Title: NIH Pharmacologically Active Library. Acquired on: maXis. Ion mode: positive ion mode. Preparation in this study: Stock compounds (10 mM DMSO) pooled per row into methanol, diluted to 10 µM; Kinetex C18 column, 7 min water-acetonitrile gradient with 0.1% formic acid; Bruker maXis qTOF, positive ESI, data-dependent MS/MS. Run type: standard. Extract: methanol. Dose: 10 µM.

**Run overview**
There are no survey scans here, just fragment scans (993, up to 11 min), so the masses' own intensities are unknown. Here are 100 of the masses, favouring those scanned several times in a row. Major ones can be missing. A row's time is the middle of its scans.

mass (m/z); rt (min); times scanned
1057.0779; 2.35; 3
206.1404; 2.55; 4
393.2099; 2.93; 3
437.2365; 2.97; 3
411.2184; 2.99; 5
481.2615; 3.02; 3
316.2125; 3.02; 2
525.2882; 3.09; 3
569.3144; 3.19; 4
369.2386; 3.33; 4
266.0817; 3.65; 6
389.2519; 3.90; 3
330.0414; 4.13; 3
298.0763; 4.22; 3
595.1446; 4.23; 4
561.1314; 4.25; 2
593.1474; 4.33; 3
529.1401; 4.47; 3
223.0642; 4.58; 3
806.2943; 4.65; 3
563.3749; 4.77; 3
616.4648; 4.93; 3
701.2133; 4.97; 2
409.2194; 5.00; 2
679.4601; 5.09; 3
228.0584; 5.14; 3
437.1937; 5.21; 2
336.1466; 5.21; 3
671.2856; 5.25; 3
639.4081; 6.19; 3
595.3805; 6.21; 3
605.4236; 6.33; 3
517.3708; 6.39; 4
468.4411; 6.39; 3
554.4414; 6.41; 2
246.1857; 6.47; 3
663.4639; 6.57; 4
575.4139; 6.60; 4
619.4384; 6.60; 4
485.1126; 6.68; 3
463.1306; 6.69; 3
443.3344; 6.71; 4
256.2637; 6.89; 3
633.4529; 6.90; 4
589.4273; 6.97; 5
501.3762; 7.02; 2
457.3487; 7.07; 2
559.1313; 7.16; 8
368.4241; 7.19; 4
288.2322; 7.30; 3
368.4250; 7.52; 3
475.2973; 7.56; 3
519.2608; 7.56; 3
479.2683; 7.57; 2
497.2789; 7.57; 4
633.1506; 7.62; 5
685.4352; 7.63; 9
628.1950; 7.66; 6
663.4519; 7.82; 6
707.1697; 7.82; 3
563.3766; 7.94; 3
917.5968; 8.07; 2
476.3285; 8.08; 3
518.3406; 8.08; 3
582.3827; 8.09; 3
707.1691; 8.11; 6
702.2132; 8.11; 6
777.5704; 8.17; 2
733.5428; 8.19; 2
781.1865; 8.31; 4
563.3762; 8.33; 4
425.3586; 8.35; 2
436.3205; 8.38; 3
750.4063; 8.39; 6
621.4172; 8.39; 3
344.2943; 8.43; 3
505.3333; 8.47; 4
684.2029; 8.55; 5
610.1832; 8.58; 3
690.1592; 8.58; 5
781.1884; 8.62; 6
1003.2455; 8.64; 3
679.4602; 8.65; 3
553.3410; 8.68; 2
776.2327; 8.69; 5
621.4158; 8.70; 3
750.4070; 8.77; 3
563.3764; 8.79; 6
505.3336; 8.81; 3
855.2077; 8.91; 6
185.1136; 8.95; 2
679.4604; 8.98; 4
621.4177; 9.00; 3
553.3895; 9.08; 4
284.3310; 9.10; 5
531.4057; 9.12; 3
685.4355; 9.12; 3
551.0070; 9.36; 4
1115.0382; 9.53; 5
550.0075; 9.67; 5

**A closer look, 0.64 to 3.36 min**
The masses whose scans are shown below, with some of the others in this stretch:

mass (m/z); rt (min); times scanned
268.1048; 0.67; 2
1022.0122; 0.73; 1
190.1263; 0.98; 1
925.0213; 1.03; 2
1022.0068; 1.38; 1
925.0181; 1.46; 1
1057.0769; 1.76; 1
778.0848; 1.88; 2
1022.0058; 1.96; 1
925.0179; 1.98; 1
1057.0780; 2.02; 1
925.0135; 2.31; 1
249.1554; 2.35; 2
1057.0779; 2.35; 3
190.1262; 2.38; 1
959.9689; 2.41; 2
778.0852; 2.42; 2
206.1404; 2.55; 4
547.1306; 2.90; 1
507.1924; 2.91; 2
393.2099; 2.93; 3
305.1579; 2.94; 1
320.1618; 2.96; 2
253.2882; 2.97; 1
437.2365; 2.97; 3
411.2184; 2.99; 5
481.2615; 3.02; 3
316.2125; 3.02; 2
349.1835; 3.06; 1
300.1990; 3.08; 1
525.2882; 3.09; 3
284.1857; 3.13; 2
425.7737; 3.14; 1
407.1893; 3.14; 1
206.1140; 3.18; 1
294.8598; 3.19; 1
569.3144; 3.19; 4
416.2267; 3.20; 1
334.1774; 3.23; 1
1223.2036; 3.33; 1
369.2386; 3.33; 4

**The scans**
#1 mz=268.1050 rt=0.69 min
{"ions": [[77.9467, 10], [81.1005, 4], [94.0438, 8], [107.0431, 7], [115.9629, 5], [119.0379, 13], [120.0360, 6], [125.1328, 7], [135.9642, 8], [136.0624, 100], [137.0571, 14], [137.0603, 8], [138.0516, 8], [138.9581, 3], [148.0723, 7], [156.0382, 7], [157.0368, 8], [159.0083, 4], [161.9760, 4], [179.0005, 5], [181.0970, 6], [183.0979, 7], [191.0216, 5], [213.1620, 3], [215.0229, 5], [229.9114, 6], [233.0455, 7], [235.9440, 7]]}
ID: Tentatively Adenosine, Nc1ncnc2c1ncn2C1OC(CO)C(O)C1O or a related isomer (C10H13N5O4, [M+H]+). Class: Purine nucleosides.
Fragment ions: 107.0431 C2H7N2O3+ (loss of C8H7N3O); 136.0624 C5H6N5+ (loss of C5H8O4); 148.0723 C4H10N3O3+ (loss of C6H4N2O); 156.0382 C5H6N3O3+ (loss of C5H8N2O); 181.0970 C9H13N2O2+ (loss of CHN3O2)
Chance of each structure for C10H13N5O4 [M+H]+: Adenosine, Nc1ncnc2c1ncn2C1OC(CO)C(O)C1O, p=19%; 2-(hydroxymethyl)-5-(2-imino-1H-purin-9-yl)oxolane-3,4-diol, N=c1nc2c(c[nH]1)ncn2C1OC(CO)C(O)C1O, p=3%; something else, p=78%

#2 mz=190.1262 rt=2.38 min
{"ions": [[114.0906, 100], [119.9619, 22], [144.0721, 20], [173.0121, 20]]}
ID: C9H20NOS+; most likely C9H19NOS as [M+H]+. No structure assigned.
Fragment ions: 114.0906 C6H12NO+ (loss of C3H8S)
Chance of each structure for C9H19NOS [M+H]+: EPTC, CCCN(CCC)C(=O)SCC, p=25%; something else, p=75%

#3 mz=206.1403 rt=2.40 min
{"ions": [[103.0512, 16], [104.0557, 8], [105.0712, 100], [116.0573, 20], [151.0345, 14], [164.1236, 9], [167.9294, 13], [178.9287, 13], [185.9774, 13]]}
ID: Tentatively Phenformin, N=C(N)N=C(N)NCCc1ccccc1 (C10H15N5, [M+H]+).
Chance of each structure for C10H15N5 [M+H]+: Phenformin, N=C(N)N=C(N)NCCc1ccccc1, p=64%; something else, p=36%

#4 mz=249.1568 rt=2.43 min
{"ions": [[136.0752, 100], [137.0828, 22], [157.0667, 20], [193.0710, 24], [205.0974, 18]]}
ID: Ion formula probably C12H22N2NaO2+. This ion alone may not settle the call.
Fragment ions: 136.0752 C8H10NO+

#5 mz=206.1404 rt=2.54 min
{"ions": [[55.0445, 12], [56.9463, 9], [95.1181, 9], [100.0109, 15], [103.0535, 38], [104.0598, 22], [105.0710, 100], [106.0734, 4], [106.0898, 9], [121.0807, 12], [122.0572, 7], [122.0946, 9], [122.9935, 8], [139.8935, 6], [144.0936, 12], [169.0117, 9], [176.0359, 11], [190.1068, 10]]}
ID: C10H15N5, seen as [M+H]+; assigned to Phenformin, N=C(N)N=C(N)NCCc1ccccc1.
Fragment ions: 122.0946 C8H12N+ (*NCCc1ccccc1); 190.1068 C9H12N5+ (loss of CH4)
Chance of each structure for C10H15N5 [M+H]+: Phenformin, N=C(N)N=C(N)NCCc1ccccc1, p=100%; something else, p=0%

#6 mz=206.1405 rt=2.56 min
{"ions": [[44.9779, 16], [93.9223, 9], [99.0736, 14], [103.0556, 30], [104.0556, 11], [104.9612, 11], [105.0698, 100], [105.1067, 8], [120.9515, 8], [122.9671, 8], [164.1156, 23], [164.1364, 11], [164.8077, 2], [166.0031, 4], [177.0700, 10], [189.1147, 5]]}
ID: Ion formula probably C9H20NO4+.
Fragment ions: 103.0556 C8H7+; 105.0698 C8H9+

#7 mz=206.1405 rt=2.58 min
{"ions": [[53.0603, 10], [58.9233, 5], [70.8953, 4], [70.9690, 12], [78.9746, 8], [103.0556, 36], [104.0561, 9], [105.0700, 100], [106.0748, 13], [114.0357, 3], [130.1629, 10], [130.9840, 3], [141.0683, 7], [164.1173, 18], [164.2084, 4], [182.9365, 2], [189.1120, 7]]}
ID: Tentatively Phenformin, N=C(N)N=C(N)NCCc1ccccc1 or a related isomer (C10H15N5, [M+H]+).
Fragment ions: 164.1173 C9H14N3+ (loss of CH2N2); 189.1120 C10H13N4+ (loss of NH3)
Chance of each structure for C10H15N5 [M+H]+: Phenformin, N=C(N)N=C(N)NCCc1ccccc1, p=44%; something else, p=56%

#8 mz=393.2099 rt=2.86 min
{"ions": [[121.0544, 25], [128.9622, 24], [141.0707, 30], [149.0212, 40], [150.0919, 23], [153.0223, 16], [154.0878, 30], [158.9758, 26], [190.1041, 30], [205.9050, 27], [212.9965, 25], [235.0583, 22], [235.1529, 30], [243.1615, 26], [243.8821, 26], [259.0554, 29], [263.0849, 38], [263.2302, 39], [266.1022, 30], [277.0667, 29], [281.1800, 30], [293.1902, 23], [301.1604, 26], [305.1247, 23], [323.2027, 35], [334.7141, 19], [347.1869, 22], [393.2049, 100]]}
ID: Ion formula probably C23H26FN4O+. This ion alone may not settle the call.

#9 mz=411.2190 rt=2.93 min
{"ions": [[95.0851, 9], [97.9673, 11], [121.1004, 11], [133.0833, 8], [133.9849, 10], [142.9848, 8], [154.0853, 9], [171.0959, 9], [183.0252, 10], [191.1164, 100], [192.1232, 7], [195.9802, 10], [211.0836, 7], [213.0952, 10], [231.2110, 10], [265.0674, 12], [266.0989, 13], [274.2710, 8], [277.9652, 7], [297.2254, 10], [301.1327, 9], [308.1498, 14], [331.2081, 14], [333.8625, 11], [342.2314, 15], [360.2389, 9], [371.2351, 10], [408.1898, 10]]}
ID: Tentatively Risperidone, Cc1nc2n(c(=O)c1CCN1CCC(c3noc4cc(F)ccc34)CC1)CCCC2 (C23H27FN4O2, [M+H]+). Class: Pyridopyrimidines.
Fragment ions: 95.0851 C7H11+; 154.0853 C8H12NO2+; 211.0836 C13H11N2O+; 265.0674 C17H10FO2+ (loss of C6H18N4); 266.0989 C17H13FNO+ (loss of C6H15N3O)
Chance of each structure for C23H27FN4O2 [M+H]+: Risperidone, Cc1nc2n(c(=O)c1CCN1CCC(c3noc4cc(F)ccc34)CC1)CCCC2, p=62%; Cc1nc2n(c(=O)c1CCN1CCC(c3noc4ccc(F)cc34)CC1)CCCC2, p=7%; something else, p=31%

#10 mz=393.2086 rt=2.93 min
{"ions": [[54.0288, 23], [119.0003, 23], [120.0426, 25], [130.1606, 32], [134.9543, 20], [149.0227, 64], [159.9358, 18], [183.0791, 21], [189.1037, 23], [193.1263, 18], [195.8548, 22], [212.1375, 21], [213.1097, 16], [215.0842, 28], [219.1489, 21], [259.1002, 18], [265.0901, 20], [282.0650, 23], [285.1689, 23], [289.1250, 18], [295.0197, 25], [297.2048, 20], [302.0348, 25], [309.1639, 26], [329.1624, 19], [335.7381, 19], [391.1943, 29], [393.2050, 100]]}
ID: Ion formula probably C23H26FN4O+. This ion alone may not settle the call.

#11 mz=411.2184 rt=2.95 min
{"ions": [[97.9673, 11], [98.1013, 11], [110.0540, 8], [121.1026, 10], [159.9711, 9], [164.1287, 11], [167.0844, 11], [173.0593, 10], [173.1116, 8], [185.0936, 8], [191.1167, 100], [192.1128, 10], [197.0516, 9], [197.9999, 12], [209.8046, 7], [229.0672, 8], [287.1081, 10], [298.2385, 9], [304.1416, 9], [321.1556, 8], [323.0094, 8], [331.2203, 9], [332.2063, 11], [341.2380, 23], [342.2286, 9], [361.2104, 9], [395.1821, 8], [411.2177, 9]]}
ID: Tentatively Risperidone, Cc1nc2n(c(=O)c1CCN1CCC(c3noc4cc(F)ccc34)CC1)CCCC2 (C23H27FN4O2, [M+H]+). Class: Pyridopyrimidines.
Fragment ions: 173.0593 C11H9O2+; 197.0516 C12H6FN2+; 229.0672 C14H10FO2+ (loss of C9H18N4); 321.1556 C20H21N2O2+ (loss of C3H7FN2); 395.1821 C22H24FN4O2+ (loss of CH4); 411.2177 precursor
Chance of each structure for C23H27FN4O2 [M+H]+: Risperidone, Cc1nc2n(c(=O)c1CCN1CCC(c3noc4cc(F)ccc34)CC1)CCCC2, p=62%; Cc1nc2n(c(=O)c1CCN1CCC(c3noc4ccc(F)cc34)CC1)CCCC2, p=7%; something else, p=31%

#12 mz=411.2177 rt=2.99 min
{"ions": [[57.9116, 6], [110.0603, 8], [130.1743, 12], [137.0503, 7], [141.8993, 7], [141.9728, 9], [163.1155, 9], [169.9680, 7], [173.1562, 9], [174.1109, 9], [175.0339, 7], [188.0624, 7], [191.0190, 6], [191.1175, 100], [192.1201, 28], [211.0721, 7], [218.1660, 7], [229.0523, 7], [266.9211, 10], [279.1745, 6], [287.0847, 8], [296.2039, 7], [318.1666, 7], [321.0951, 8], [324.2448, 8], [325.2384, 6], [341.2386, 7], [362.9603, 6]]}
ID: Tentatively Risperidone, Cc1nc2n(c(=O)c1CCN1CCC(c3noc4cc(F)ccc34)CC1)CCCC2 (C23H27FN4O2, [M+H]+). Class: Pyridopyrimidines.
Fragment ions: 137.0503 C7H6FN2+; 188.0624 C10H7FN3+; 229.0523 C11H6FN4O+ (loss of C12H22O); 318.1666 C22H21FN+ (loss of CH7N3O2)
Chance of each structure for C23H27FN4O2 [M+H]+: Risperidone, Cc1nc2n(c(=O)c1CCN1CCC(c3noc4cc(F)ccc34)CC1)CCCC2, p=62%; Cc1nc2n(c(=O)c1CCN1CCC(c3noc4ccc(F)cc34)CC1)CCCC2, p=7%; something else, p=31%

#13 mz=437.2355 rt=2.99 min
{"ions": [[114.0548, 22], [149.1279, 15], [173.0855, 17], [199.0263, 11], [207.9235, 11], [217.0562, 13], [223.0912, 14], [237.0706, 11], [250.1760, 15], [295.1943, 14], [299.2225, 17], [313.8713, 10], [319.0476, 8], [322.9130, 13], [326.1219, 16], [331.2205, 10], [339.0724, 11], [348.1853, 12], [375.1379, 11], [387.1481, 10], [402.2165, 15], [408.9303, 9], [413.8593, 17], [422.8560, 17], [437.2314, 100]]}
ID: Ion formula probably C25H30FN4O2+. This ion alone may not settle the call.
Fragment ions: 114.0548 C5H8NO2+; 149.1279 C6H17N2O2+; 223.0912 C16H12F+; 348.1853 C22H23FN3+ (loss of C3H7NO2); 402.2165 C25H28N3O2+ (loss of H2FN); 437.2314 precursor

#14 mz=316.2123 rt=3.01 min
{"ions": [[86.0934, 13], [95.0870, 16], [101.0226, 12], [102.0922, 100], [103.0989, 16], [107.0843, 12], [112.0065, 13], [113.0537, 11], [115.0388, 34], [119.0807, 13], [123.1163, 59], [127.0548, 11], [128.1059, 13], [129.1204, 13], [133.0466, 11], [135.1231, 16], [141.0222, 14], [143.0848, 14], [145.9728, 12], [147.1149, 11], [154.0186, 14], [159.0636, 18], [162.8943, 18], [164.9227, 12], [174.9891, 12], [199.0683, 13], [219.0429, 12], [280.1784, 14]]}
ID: Ion formula probably C16H30NO5+. This scan alone may not settle the call.
Fragment ions: 95.0870 C7H11+; 101.0226 C4H5O3+; 102.0922 C5H12NO+; 107.0843 C8H11+; 115.0388 C5H7O3+; 123.1163 C9H15+ (loss of C7H15NO5); 127.0548 C10H7+; 128.1059 C7H14NO+ (loss of C9H16O4); 143.0848 C11H11+; 147.1149 C11H15+; 159.0636 C7H11O4+ (loss of C9H19NO)
Chance of each structure: COC(=O)CCC(=O)OCCN1C(C)(C)CC(O)CC1(C)C as [M+H]+, p=10%; CCC=CC[N+](C)(CCOC)CCOC(=O)CCC(=O)OC as [M]+, p=5%; COC(=O)CCC(=O)OCCN1C(C)(C)CCC(O)C1(C)C as [M+H]+, p=3%; something else, p=82%

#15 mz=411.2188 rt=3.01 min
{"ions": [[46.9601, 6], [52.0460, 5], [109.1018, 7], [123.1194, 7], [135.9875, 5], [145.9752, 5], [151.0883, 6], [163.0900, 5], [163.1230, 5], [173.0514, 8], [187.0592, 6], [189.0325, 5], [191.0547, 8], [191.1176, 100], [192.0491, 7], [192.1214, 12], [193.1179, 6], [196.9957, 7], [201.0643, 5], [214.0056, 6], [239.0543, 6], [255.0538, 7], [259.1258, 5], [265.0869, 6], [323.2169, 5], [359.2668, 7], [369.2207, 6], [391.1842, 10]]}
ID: Tentatively Risperidone, Cc1nc2n(c(=O)c1CCN1CCC(c3noc4cc(F)ccc34)CC1)CCCC2 (C23H27FN4O2, [M+H]+). Class: Pyridopyrimidines.
Fragment ions: 109.1018 C8H13+; 151.0883 C5H12FN2O2+; 163.0900 C11H12F+; 173.0514 C10H6FN2+; 187.0592 C9H7N4O+; 191.0547 C8H7N4O2+; 201.0643 C11H9N2O2+; 239.0543 C12H7N4O2+ (loss of C11H21F); 255.0538 C14H8FN2O2+ (loss of C9H20N2); 259.1258 C15H16FN2O+ (loss of C8H12N2O); 265.0869 C15H10FN4+ (loss of C8H18O2)
Chance of each structure for C23H27FN4O2 [M+H]+: Risperidone, Cc1nc2n(c(=O)c1CCN1CCC(c3noc4cc(F)ccc34)CC1)CCCC2, p=62%; Cc1nc2n(c(=O)c1CCN1CCC(c3noc4ccc(F)cc34)CC1)CCCC2, p=5%; something else, p=33%

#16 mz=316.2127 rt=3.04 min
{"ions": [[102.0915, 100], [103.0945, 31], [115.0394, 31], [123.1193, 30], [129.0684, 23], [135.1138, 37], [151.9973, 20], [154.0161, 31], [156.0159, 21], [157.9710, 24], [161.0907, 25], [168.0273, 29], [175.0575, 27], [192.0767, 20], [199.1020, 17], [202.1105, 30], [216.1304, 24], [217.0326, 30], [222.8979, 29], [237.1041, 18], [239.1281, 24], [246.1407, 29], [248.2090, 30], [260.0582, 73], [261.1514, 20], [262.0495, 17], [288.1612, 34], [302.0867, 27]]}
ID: Ion formula probably C16H30NO5+. This scan alone may not settle the call. Much of the strong signal is not assigned to this ion.

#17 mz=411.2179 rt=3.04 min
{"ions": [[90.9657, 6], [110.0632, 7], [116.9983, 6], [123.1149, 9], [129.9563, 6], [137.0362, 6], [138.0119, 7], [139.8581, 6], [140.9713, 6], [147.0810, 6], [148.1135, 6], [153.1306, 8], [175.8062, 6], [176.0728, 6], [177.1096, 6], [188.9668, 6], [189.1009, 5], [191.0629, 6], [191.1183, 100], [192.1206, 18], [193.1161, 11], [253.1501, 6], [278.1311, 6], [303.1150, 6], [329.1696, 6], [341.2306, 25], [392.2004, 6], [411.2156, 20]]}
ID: Tentatively Risperidone, Cc1nc2n(c(=O)c1CCN1CCC(c3noc4cc(F)ccc34)CC1)CCCC2 (C23H27FN4O2, [M+H]+). Class: Pyridopyrimidines.
Fragment ions: 123.1149 C9H15+; 191.0629 C10H8FN2O+; 303.1150 C21H16FO+; 411.2156 precursor
Chance of each structure for C23H27FN4O2 [M+H]+: Risperidone, Cc1nc2n(c(=O)c1CCN1CCC(c3noc4cc(F)ccc34)CC1)CCCC2, p=62%; Cc1nc2n(c(=O)c1CCN1CCC(c3noc4ccc(F)cc34)CC1)CCCC2, p=9%; something else, p=29%

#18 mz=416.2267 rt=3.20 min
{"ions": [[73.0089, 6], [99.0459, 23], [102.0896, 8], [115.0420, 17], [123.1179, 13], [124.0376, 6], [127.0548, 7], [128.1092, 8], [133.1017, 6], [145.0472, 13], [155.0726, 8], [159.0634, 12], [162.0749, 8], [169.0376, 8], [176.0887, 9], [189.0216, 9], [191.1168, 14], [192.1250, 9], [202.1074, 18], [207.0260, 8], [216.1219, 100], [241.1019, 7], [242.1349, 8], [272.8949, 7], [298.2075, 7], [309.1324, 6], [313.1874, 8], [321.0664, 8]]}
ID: C20H34NO8+; most likely C20H33NO8 as [M+H]+. No structure assigned. This scan alone may not settle the call.
Fragment ions: 102.0896 C5H12NO+; 123.1179 C9H15+; 124.0376 C6H6NO2+; 127.0548 C10H7+; 133.1017 C10H13+; 159.0634 C7H11O4+; 162.0749 C6H12NO4+; 202.1074 C9H16NO4+; 207.0260 C10H7O5+; 216.1219 C10H18NO4+
Chance of each structure for C20H33NO8 [M+H]+: COC(=O)CCC(=O)OCCN1C(C)(C)CC(OC(=O)CCC(=O)O)CC1(C)C (in silico), p=14%; something else, p=86%

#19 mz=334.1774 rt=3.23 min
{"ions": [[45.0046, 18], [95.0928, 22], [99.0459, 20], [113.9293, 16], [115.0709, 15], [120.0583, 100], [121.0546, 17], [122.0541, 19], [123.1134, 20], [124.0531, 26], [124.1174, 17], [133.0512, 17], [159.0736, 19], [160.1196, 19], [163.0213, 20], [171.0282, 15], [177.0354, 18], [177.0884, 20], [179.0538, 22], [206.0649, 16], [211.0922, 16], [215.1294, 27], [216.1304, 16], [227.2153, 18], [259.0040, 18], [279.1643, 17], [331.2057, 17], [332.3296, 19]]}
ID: Ion formula C20H25NNaO2+; adduct and structure open. This ion alone may not settle the call. Much of the strong signal is not assigned to this ion.

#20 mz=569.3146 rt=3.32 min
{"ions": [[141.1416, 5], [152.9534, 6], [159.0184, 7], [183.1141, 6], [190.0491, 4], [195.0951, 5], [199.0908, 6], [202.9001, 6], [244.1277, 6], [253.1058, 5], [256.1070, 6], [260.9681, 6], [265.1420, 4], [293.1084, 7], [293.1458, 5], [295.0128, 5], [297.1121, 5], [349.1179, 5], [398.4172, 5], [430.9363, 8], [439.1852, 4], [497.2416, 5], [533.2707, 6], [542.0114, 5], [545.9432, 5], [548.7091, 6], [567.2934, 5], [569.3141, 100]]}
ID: Ion formula probably C34H41N4O4+. This ion alone may not settle the call.

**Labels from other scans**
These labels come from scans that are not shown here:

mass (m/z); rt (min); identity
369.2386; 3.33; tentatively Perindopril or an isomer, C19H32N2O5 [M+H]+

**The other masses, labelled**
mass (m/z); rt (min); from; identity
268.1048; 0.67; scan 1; tentatively Adenosine or an isomer, C10H13N5O4 [M+H]+
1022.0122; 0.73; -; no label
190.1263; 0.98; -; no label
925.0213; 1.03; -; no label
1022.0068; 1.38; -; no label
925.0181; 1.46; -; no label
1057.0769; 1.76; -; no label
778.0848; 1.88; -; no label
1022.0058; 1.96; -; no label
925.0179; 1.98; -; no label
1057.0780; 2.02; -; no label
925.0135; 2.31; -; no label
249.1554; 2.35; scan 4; tentatively C12H22N2NaO2+
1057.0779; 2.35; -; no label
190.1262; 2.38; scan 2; probably C9H19NOS [M+H]+
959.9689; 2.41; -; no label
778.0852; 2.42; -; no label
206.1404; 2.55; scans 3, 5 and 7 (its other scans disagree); Phenformin, C10H15N5 [M+H]+
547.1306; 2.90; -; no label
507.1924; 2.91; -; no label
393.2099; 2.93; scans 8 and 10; tentatively C23H26FN4O+
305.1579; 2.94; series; probably an ethoxylated polymer, in a series with steps of C2H4O
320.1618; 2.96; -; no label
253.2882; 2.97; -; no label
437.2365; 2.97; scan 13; tentatively C25H30FN4O2+
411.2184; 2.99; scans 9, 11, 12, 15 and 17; tentatively Risperidone, C23H27FN4O2 [M+H]+
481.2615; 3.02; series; probably an ethoxylated polymer, in a series with steps of C2H4O
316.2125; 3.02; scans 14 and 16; tentatively C16H30NO5+
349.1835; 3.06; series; probably an ethoxylated polymer, in a series with steps of C2H4O
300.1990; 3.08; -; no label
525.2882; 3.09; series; probably an ethoxylated polymer, in a series with steps of C2H4O
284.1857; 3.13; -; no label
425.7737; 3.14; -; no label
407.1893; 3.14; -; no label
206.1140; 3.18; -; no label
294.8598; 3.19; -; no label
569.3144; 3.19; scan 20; tentatively C34H41N4O4+
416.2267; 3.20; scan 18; probably C20H33NO8 [M+H]+
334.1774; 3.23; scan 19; probably C20H25NNaO2+ (the spectrum may be mixed)
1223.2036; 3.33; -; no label